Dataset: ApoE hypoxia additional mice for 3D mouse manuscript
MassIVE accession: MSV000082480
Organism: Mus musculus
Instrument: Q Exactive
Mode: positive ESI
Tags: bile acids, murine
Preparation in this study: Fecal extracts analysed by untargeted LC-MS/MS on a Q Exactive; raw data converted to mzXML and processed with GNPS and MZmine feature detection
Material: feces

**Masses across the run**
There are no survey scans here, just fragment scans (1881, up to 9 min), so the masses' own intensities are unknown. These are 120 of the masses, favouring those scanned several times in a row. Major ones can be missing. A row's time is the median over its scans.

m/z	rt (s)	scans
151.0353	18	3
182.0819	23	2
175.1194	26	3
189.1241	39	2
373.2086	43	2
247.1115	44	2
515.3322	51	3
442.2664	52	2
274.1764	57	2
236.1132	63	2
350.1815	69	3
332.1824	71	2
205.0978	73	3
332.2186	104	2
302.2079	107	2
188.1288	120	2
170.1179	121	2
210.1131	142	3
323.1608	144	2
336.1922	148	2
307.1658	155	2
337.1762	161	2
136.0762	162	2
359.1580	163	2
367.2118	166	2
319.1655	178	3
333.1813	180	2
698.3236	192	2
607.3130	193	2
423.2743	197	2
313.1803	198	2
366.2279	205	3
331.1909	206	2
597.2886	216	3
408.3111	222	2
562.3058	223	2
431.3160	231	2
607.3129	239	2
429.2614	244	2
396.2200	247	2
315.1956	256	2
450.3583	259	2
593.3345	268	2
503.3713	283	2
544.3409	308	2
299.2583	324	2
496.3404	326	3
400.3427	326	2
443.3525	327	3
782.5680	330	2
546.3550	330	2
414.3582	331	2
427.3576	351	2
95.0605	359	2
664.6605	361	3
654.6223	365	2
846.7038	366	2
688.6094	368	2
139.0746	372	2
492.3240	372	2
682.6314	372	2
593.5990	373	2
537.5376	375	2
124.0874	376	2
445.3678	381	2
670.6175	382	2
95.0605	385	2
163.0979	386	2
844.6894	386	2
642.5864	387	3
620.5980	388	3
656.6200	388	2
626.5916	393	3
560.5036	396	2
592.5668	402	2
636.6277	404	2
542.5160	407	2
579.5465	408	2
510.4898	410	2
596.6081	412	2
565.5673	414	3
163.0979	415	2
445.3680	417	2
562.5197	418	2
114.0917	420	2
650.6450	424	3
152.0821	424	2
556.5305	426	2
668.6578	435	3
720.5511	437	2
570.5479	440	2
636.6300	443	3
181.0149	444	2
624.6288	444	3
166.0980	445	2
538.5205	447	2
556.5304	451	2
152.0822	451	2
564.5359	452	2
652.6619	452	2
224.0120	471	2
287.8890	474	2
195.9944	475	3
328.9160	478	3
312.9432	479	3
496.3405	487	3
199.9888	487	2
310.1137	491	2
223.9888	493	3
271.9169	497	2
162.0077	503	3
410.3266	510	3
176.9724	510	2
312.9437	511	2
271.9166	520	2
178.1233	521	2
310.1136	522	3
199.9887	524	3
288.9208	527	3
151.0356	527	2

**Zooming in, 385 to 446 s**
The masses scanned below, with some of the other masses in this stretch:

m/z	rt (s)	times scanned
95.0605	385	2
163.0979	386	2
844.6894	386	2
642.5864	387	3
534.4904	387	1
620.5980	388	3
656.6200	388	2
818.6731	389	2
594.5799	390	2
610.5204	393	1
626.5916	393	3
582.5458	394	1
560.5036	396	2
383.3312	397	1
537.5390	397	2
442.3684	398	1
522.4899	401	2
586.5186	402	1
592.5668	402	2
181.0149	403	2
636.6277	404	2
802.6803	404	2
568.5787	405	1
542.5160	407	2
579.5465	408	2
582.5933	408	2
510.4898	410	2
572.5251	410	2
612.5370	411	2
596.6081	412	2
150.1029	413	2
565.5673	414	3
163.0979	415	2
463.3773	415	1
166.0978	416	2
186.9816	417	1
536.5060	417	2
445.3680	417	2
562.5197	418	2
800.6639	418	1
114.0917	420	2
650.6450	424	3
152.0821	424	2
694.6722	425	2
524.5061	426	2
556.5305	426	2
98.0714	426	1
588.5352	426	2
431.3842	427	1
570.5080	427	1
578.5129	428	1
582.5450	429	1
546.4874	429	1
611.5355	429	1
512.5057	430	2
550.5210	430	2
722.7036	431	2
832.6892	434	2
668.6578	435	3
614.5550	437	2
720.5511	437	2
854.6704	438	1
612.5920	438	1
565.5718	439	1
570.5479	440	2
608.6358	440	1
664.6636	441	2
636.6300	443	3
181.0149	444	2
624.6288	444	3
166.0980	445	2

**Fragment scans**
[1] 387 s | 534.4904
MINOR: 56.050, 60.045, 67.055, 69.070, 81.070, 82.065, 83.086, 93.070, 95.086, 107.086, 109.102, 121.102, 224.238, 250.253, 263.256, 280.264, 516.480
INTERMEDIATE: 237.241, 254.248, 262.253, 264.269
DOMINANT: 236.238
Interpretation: Tentatively the lipid Cer 34:3;O2 (C34H63NO3, [M+H]+). (p = 0.68).
Peak assignments: 81.070 C6H9+ | 82.065 C5H8N+ | 95.086 C7H11+ | 121.102 C9H13+ | 224.238 C15H30N+ | 236.238 C16H30N+ | 254.248 C16H32NO+ | 262.253 C18H32N+ | 264.269 C18H34N+ | 280.264 C18H34NO+ | 516.480 C34H62NO2+ (loss of H2O)

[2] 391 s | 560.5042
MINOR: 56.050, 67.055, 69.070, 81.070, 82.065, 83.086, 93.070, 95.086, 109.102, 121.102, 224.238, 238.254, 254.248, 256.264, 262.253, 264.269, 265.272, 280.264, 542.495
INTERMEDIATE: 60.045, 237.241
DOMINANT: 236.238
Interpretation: Tentatively the lipid Cer 36:4;O2 (C36H65NO3, [M+H]+). (p = 0.53).
Peak assignments: 60.045 C2H6NO+ | 81.070 C6H9+ | 82.065 C5H8N+ | 95.086 C7H11+ | 224.238 C15H30N+ | 236.238 C16H30N+ | 254.248 C16H32NO+ | 262.253 C18H32N+ | 264.269 C18H34N+ | 280.264 C18H34NO+

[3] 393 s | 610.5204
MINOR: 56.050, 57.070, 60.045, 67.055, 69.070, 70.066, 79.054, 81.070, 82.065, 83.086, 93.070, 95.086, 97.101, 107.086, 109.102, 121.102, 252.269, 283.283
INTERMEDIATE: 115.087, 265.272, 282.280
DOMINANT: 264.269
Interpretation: Best ion formula, uncertain: C40H68NO3+. (p = 0.55).
Peak assignments: 70.066 C4H8N+ | 81.070 C6H9+ | 82.065 C5H8N+ | 95.086 C7H11+ | 252.269 C17H34N+ | 264.269 C18H34N+ | 282.280 C18H36NO+

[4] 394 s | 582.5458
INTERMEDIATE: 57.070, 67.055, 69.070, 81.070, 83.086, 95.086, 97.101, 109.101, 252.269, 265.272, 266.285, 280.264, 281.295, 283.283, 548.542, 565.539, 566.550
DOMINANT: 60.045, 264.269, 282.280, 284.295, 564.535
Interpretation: C36H72NO4+; most likely C36H71NO4 as [M+H]+. No structure assigned. (p = 0.96).
Peak assignments: 57.070 C4H9+ | 60.045 C2H6NO+ | 67.055 C5H7+ | 69.070 C5H9+ | 81.070 C6H9+ | 83.086 C6H11+ | 95.086 C7H11+ | 97.101 C7H13+ | 109.101 C8H13+ | 252.269 C17H34N+ | 264.269 C18H34N+ | 266.285 C18H36N+ | 280.264 C18H34NO+ | 282.280 C18H36NO+ | 284.295 C18H38NO+ | 564.535 C36H70NO3+ (loss of H2O)

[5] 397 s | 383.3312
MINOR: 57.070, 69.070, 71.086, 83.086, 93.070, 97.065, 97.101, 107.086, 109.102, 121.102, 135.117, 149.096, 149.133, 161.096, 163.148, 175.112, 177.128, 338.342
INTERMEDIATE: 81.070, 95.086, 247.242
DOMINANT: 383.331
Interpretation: Fragments with one fitting formula: 163.148 C12H19+, 149.133 C11H17+, 149.096 C10H13O+, 135.117 C10H15+, 121.102 C9H13+, 109.102 C8H13+, 107.086 C8H11+, 97.101 C7H13+, 97.065 C6H9O+, 95.086 C7H11+, 93.070 C7H9+, 83.086 C6H11+, 81.070 C6H9+, 71.086 C5H11+, 69.070 C5H9+, 57.070 C4H9+.

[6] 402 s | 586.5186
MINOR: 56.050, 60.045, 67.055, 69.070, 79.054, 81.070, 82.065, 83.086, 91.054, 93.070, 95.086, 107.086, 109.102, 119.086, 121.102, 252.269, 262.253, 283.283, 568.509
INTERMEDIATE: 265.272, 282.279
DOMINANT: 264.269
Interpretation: Tentatively the lipid Cer 38:5;O2 (C38H67NO3, [M+H]+). (p = 0.55).
Peak assignments: 82.065 C5H8N+ | 252.269 C17H34N+ | 264.269 C18H34N+ | 282.279 C18H36NO+

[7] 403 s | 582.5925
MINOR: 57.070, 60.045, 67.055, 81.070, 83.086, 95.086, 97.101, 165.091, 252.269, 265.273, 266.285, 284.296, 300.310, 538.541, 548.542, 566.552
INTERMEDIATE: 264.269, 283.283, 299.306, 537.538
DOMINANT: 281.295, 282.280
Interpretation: Best ion formula, uncertain: C36H76N3O2+. (p = 0.58).
Peak assignments: 60.045 C2H6NO+ | 81.070 C6H9+ | 95.086 C7H11+ | 264.269 C18H34N+ | 266.285 C18H36N+ | 281.295 C18H37N2+ | 282.280 C18H36NO+ | 284.296 C18H38NO+ | 299.306 C18H39N2O+ | 537.538 C34H69N2O2+ (loss of C2H7N)
Ranked candidates for C36H72N2O2 [M+NH4]+: N-[2-(hexadecanoylamino)ethyl]octadecanamide, CCCCCCCCCCCCCCCCCC(=O)NCCNC(=O)CCCCCCCCCCCCCCC: 16% | something else: 84%

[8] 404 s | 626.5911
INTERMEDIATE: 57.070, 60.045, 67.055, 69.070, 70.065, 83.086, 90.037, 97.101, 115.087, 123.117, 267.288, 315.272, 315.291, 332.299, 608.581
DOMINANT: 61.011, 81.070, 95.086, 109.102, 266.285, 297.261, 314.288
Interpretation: Best ion formula, uncertain: C39H80NO2S+. (p = 0.59).
Peak assignments: 57.070 C4H9+ | 60.045 C2H6NO+ | 61.011 C2H5S+ | 67.055 C5H7+ | 69.070 C5H9+ | 70.065 C4H8N+ | 81.070 C6H9+ | 83.086 C6H11+ | 90.037 C3H8NS+ | 95.086 C7H11+ | 97.101 C7H13+ | 109.102 C8H13+ | 123.117 C9H15+ | 266.285 C18H36N+ | 297.261 C19H37S+ | 314.288 C19H40NS+ | 315.272 C19H39OS+ | 332.299 C19H42NOS+ | 608.581 C39H78NOS+ (loss of H2O)
Ranked candidates for C39H79NO2S [M+H]+: CCCCCCCCCCCCCCCCCCCC(=O)NC(CSC)C(O)CCCCCCCCCCCCCCC (in silico): 12% | something else: 88%

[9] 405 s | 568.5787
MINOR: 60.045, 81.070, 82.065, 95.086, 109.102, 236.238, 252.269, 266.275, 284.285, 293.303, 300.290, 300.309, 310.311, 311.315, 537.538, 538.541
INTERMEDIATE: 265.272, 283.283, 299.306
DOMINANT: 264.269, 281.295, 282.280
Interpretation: [M+NH4]+ of C35H70N2O2; a weak lead is N-[2-(hexadecanoylamino)ethyl]heptadecanamide, CCCCCCCCCCCCCCCCC(=O)NCCNC(=O)CCCCCCCCCCCCCCC or something close to it. A better scan would help confirm this. (p = 0.55).
Peak assignments: 60.045 C2H6NO+ | 264.269 C18H34N+ | 281.295 C18H37N2+ | 282.280 C18H36NO+ | 299.306 C18H39N2O+ | 537.538 C34H69N2O2+ (loss of CH5N)

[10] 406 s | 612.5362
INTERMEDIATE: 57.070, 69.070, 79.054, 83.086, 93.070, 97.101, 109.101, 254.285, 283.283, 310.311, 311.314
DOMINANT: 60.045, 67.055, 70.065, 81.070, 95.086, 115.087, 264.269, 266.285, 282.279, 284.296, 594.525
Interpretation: Fragments with one fitting formula: 115.087 C5H11N2O+, 109.101 C8H13+, 97.101 C7H13+, 95.086 C7H11+, 93.070 C7H9+, 83.086 C6H11+, 81.070 C6H9+, 79.054 C6H7+, 70.065 C4H8N+, 69.070 C5H9+, 67.055 C5H7+, 60.045 C2H6NO+, 57.070 C4H9+. Possible markers: 70.065 (proline immonium).

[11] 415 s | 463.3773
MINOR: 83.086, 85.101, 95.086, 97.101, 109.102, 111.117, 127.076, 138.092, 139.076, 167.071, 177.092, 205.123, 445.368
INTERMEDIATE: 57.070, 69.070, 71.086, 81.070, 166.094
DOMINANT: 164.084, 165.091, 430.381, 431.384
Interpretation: Best ion formula, uncertain: C29H51O4+. Another ion of the same compound would help confirm this.

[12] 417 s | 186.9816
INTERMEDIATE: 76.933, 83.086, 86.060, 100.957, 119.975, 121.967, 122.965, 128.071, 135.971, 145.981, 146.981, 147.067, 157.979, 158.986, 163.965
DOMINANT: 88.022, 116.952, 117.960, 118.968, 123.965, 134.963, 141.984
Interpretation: Reads as inorganic or metal-containing ion. (p = 0.80)

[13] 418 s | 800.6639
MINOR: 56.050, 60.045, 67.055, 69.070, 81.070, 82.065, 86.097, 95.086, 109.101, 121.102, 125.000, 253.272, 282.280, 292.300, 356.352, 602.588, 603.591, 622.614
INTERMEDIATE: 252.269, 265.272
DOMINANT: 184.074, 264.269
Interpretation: Fragments with one fitting formula: 86.097 C5H12N+, 60.045 C2H6NO+.

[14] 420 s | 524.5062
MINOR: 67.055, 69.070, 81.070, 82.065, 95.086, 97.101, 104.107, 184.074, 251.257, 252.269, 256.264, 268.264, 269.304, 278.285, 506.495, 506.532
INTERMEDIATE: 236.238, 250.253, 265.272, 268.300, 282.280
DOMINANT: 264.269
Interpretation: The fragments point to ceramide: Cer 18:1;O2/15:0, C33H65NO3, [M+H]+.
Peak assignments: 82.065 C5H8N+ | 95.086 C7H11+ | 236.238 C16H30N+ | 250.253 C17H32N+ | 252.269 C17H34N+ | 256.264 C16H34NO+ | 264.269 C18H34N+ | 268.300 C18H38N+ | 278.285 C19H36N+ | 282.280 C18H36NO+ | 506.495 C33H64NO2+ (loss of H2O)

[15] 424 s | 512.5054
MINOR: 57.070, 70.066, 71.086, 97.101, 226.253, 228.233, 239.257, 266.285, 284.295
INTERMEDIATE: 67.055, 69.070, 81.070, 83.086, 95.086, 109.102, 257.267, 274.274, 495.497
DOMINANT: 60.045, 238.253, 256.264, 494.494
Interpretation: Tentatively the lipid Cer 32:0;O2 (C32H65NO3, [M+H]+). (p = 0.51).
Peak assignments: 57.070 C4H9+ | 60.045 C2H6NO+ | 67.055 C5H7+ | 69.070 C5H9+ | 70.066 C4H8N+ | 71.086 C5H11+ | 81.070 C6H9+ | 83.086 C6H11+ | 95.086 C7H11+ | 97.101 C7H13+ | 109.102 C8H13+ | 226.253 C15H32N+ | 228.233 C14H30NO+ | 238.253 C16H32N+ | 256.264 C16H34NO+ | 266.285 C18H36N+ | 274.274 C16H36NO2+ | 284.295 C18H38NO+ | 494.494 C32H64NO2+ (loss of H2O)

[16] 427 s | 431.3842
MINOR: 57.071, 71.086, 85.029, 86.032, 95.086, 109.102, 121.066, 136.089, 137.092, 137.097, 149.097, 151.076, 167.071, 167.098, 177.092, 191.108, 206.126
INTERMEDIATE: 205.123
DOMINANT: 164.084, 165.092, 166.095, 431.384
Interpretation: Tentative formulas, best first: C24H51N2O4+, score 0.58. Under C24H51N2O4+: peaks explained: 205.123 C13H17O2+, 167.071 C9H11O3+, 165.092 C10H13O2+.

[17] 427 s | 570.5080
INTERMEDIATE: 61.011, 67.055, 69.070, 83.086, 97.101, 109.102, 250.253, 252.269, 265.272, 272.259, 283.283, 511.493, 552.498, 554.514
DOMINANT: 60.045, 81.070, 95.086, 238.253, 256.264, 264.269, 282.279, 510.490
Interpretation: Best ion formula, uncertain: C34H68NO5+. (p = 0.55).
Peak assignments: 60.045 C2H6NO+ | 67.055 C5H7+ | 69.070 C5H9+ | 81.070 C6H9+ | 83.086 C6H11+ | 95.086 C7H11+ | 97.101 C7H13+ | 109.102 C8H13+ | 238.253 C16H32N+ | 250.253 C17H32N+ | 252.269 C17H34N+ | 256.264 C16H34NO+ | 264.269 C18H34N+ | 272.259 C16H34NO2+ | 282.279 C18H36NO+ | 510.490 C32H64NO3+ (loss of C2H4O2)
Ranked candidates for C34H67NO5 [M+H]+: CCCCCCCCCCCCCCC(OC(C)=O)C(=O)NC(CO)C(O)CCCCCCCCCCCCC (in silico): 11% | something else: 89%

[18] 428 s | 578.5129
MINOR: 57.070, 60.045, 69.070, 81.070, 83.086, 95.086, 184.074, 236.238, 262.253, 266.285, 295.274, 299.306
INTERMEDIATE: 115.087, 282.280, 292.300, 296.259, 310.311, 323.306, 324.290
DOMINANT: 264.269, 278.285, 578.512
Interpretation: Tentatively the lipid Cer 34:0;O3 (C34H69NO4, [M+Na]+). Another ion of the same compound would help confirm this. (p = 0.62).
Peak assignments: 57.070 C4H9+ | 60.045 C2H6NO+ | 69.070 C5H9+ | 81.070 C6H9+ | 83.086 C6H11+ | 95.086 C7H11+ | 236.238 C16H30N+ | 262.253 C18H32N+ | 264.269 C18H34N+ | 266.285 C18H36N+ | 278.285 C19H36N+ | 282.280 C18H36NO+ | 292.300 C20H38N+ | 296.259 C18H34NO2+ | 310.311 C20H40NO+ | 324.290 C20H38NO2+ | 578.512 C34H69NNaO4+ precursor

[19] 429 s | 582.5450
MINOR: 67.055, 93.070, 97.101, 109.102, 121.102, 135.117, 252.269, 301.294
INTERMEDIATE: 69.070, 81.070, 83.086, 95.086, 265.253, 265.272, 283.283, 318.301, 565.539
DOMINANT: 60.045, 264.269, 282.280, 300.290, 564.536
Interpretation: Tentatively the lipid Cer 36:1;O3 (C36H71NO4, [M+H]+). (p = 0.63).
Peak assignments: 60.045 C2H6NO+ | 67.055 C5H7+ | 69.070 C5H9+ | 81.070 C6H9+ | 83.086 C6H11+ | 93.070 C7H9+ | 95.086 C7H11+ | 97.101 C7H13+ | 109.102 C8H13+ | 121.102 C9H13+ | 135.117 C10H15+ | 252.269 C17H34N+ | 264.269 C18H34N+ | 265.253 C18H33O+ | 282.280 C18H36NO+ | 300.290 C18H38NO2+ | 318.301 C18H40NO3+ | 564.536 C36H70NO3+ (loss of H2O)

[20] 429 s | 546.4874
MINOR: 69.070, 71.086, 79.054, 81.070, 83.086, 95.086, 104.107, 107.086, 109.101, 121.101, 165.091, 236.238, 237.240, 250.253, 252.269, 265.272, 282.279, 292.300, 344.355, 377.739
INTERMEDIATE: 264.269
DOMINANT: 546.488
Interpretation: Comes out with scan 14, and together they fit one molecule, C33H65NO3, as [M+H]+ there and [M+Na]+ here. Tentatively the lipid Cer 33:1;O2 (C33H65NO3, [M+Na]+). Another ion of the same compound would help confirm this. (p = 0.58).
Peak assignments: 71.086 C5H11+ | 79.054 C6H7+ | 81.070 C6H9+ | 83.086 C6H11+ | 95.086 C7H11+ | 104.107 C5H14NO+ | 107.086 C8H11+ | 165.091 C10H13O2+ | 236.238 C16H30N+ | 250.253 C17H32N+ | 252.269 C17H34N+ | 264.269 C18H34N+ | 282.279 C18H36NO+ | 292.300 C20H38N+ | 546.488 C33H65NNaO3+ precursor

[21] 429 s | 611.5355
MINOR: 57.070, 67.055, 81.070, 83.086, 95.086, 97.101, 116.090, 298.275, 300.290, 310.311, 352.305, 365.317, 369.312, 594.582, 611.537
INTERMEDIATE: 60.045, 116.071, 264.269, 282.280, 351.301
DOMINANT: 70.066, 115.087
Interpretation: [M+H]+ of C36H70N2O5; a weak lead is 5-amino-2-(9-tridecanoyloxyoctadecanoylamino)pentanoic acid, CCCCCCCCCCCCC(=O)OC(CCCCCCCCC)CCCCCCCC(=O)NC(CCCN)C(=O)O or something close to it. (p = 0.52).
Peak assignments: 57.070 C4H9+ | 60.045 C2H6NO+ | 67.055 C5H7+ | 70.066 C4H8N+ | 81.070 C6H9+ | 83.086 C6H11+ | 95.086 C7H11+ | 97.101 C7H13+ | 115.087 C5H11N2O+ | 116.071 C5H10NO2+ | 264.269 C18H34N+ | 282.280 C18H36NO+ | 298.275 C18H36NO2+ | 300.290 C18H38NO2+ | 310.311 C20H40NO+ | 351.301 C21H39N2O2+ | 365.317 C22H41N2O2+ | 369.312 C21H41N2O3+ | 611.537 C36H71N2O5+ precursor

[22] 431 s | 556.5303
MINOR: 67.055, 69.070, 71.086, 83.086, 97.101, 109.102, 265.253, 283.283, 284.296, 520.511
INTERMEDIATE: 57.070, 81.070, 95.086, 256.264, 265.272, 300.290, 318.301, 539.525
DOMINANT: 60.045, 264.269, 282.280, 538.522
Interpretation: Comes out with scan 18, and the two masses fit one molecule, C34H69NO4, as [M+Na]+ there and [M+H]+ here. Likely the lipid Cer 34:0;O3 (C34H69NO4, [M+H]+). (p = 0.71).
Peak assignments: 57.070 C4H9+ | 60.045 C2H6NO+ | 67.055 C5H7+ | 69.070 C5H9+ | 71.086 C5H11+ | 81.070 C6H9+ | 83.086 C6H11+ | 95.086 C7H11+ | 97.101 C7H13+ | 109.102 C8H13+ | 256.264 C16H34NO+ | 264.269 C18H34N+ | 265.253 C18H33O+ | 282.280 C18H36NO+ | 284.296 C18H38NO+ | 300.290 C18H38NO2+ | 318.301 C18H40NO3+ | 520.511 C34H66NO2+ (loss of 2 H2O) | 538.522 C34H68NO3+ (loss of H2O)

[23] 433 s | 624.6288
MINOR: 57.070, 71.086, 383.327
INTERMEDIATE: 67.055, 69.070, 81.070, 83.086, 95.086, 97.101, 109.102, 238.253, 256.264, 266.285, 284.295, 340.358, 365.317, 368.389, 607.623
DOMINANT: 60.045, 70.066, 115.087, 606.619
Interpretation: Composition C40H82NO3+; not identified further. (p = 0.96).
Peak assignments: 57.070 C4H9+ | 60.045 C2H6NO+ | 67.055 C5H7+ | 69.070 C5H9+ | 70.066 C4H8N+ | 71.086 C5H11+ | 81.070 C6H9+ | 83.086 C6H11+ | 95.086 C7H11+ | 97.101 C7H13+ | 109.102 C8H13+ | 238.253 C16H32N+ | 256.264 C16H34NO+ | 266.285 C18H36N+ | 284.295 C18H38NO+ | 340.358 C22H46NO+ | 368.389 C24H50NO+ | 606.619 C40H80NO2+ (loss of H2O)

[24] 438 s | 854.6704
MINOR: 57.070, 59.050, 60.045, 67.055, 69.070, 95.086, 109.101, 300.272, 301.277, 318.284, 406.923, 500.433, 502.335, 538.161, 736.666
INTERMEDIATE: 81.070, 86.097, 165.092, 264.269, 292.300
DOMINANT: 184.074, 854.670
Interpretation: Fragments with one fitting formula: 165.092 C10H13O2+, 109.101 C8H13+, 95.086 C7H11+, 86.097 C5H12N+, 81.070 C6H9+, 69.070 C5H9+, 67.055 C5H7+, 60.045 C2H6NO+, 59.050 C3H7O+, 57.070 C4H9+.

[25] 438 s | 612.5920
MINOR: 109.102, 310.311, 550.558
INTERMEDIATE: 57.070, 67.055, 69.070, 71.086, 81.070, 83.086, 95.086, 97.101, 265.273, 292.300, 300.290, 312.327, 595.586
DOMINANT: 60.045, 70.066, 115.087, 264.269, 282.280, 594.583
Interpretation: Tentatively the lipid Cer 38:0;O3 (C38H77NO4, [M+H]+). (p = 0.58).
Peak assignments: 57.070 C4H9+ | 60.045 C2H6NO+ | 67.055 C5H7+ | 69.070 C5H9+ | 70.066 C4H8N+ | 71.086 C5H11+ | 81.070 C6H9+ | 83.086 C6H11+ | 95.086 C7H11+ | 97.101 C7H13+ | 109.102 C8H13+ | 264.269 C18H34N+ | 282.280 C18H36NO+ | 292.300 C20H38N+ | 300.290 C18H38NO2+ | 310.311 C20H40NO+ | 312.327 C20H42NO+ | 550.558 C36H72NO2+ (loss of C2H6O2) | 594.583 C38H76NO3+ (loss of H2O)

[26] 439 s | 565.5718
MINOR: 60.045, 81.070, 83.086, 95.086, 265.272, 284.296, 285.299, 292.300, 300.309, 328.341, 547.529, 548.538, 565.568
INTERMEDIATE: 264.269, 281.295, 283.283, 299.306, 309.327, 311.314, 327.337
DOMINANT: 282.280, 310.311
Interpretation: Fragments with one fitting formula: 95.086 C7H11+, 81.070 C6H9+, 60.045 C2H6NO+.

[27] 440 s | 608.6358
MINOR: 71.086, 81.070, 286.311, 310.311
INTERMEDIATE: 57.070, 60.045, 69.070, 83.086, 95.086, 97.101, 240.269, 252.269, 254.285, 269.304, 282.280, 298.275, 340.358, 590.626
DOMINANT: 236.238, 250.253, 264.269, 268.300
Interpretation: Best ion formula, uncertain: C40H82NO2+. A better scan would help confirm this. (p = 0.72).
Peak assignments: 57.070 C4H9+ | 60.045 C2H6NO+ | 69.070 C5H9+ | 71.086 C5H11+ | 81.070 C6H9+ | 83.086 C6H11+ | 95.086 C7H11+ | 97.101 C7H13+ | 236.238 C16H30N+ | 240.269 C16H34N+ | 250.253 C17H32N+ | 252.269 C17H34N+ | 254.285 C17H36N+ | 264.269 C18H34N+ | 268.300 C18H38N+ | 282.280 C18H36NO+ | 286.311 C18H40NO+ | 298.275 C18H36NO2+ | 310.311 C20H40NO+ | 340.358 C22H46NO+ | 590.626 C40H80NO+ (loss of H2O)

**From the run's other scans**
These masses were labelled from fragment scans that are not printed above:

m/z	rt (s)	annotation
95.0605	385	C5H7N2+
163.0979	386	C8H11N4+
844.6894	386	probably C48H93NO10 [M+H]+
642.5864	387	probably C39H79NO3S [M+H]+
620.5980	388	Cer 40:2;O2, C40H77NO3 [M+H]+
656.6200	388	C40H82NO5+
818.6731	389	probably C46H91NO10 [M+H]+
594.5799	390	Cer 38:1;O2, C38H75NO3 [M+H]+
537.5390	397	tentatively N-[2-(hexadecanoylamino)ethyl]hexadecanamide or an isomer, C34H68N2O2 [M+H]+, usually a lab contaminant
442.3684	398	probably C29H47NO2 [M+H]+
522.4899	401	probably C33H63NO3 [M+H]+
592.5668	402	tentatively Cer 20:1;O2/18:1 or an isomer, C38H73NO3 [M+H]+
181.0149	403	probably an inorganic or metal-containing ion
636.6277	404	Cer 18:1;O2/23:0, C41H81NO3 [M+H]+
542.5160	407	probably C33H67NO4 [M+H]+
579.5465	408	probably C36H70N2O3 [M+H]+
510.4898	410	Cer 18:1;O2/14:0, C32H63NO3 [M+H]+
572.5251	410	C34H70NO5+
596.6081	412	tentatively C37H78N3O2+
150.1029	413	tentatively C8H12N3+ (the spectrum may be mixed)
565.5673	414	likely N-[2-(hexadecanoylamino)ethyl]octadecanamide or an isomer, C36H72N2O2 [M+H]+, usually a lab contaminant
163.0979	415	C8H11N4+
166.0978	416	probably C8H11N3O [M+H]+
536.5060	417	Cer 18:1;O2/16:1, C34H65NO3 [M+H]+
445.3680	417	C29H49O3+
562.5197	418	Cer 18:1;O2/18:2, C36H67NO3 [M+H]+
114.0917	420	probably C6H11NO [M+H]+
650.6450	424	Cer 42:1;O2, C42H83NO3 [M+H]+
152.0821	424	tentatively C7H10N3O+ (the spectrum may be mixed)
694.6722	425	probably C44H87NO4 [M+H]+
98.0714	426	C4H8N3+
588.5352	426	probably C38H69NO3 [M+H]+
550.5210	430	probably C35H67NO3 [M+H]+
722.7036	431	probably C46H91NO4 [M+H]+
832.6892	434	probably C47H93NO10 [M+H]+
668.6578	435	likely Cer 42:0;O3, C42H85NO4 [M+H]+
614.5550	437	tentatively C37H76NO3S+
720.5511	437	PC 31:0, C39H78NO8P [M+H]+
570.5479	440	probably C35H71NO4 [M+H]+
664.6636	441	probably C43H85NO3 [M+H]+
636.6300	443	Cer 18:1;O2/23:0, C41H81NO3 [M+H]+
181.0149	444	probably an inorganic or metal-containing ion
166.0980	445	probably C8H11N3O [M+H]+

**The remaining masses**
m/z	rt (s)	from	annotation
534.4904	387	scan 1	tentatively Cer 34:3;O2, C34H63NO3 [M+H]+
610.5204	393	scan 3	tentatively C40H68NO3+
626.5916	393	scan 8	tentatively C39H80NO2S+
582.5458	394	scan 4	probably C36H71NO4 [M+H]+
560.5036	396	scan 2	tentatively Cer 36:4;O2, C36H65NO3 [M+H]+
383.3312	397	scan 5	not assigned
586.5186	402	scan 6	tentatively Cer 38:5;O2, C38H67NO3 [M+H]+
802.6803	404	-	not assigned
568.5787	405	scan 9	tentatively N-[2-(hexadecanoylamino)ethyl]heptadecanamide or an isomer, C35H70N2O2 [M+NH4]+, usually a lab contaminant
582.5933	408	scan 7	tentatively C36H76N3O2+
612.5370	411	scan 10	not assigned
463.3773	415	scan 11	tentatively C29H51O4+
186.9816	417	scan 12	probably an inorganic or metal-containing ion
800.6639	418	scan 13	not assigned
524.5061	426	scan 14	Cer 18:1;O2/15:0, C33H65NO3 [M+H]+
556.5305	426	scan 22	likely Cer 34:0;O3, C34H69NO4 [M+H]+
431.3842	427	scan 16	not assigned
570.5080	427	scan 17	tentatively C34H68NO5+
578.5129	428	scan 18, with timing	probably [M+Na]+ of the molecule that gives 556.5305 (likely Cer 34:0;O3)
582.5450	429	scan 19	tentatively Cer 36:1;O3, C36H71NO4 [M+H]+
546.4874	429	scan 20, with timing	probably [M+Na]+ of the molecule that gives 524.5061 (Cer 18:1;O2/15:0)
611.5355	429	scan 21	tentatively 5-amino-2-(9-tridecanoyloxyoctadecanoylamino)pentanoic acid or an isomer, C36H70N2O5 [M+H]+
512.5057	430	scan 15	tentatively Cer 32:0;O2, C32H65NO3 [M+H]+
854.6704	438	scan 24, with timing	probably [M+Na]+ of the molecule that gives 832.6892 (C47H93NO10)
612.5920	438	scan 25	tentatively Cer 38:0;O3, C38H77NO4 [M+H]+
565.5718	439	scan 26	not assigned
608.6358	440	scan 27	tentatively C40H82NO2+
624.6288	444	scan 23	C40H82NO3+

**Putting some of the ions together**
- At 426 s, 2 masses probably come from one molecule, Cer 18:1;O2/15:0 (C33H65NO3): 524.5061 [M+H]+ and 546.4874 [M+Na]+.
- At 426 s, 2 masses probably come from one molecule, likely Cer 34:0;O3 (C34H69NO4): 556.5305 [M+H]+ and 578.5129 [M+Na]+.
- At 434 s, 2 masses probably come from one molecule, C47H93NO10: 832.6892 [M+H]+ and 854.6704 [M+Na]+.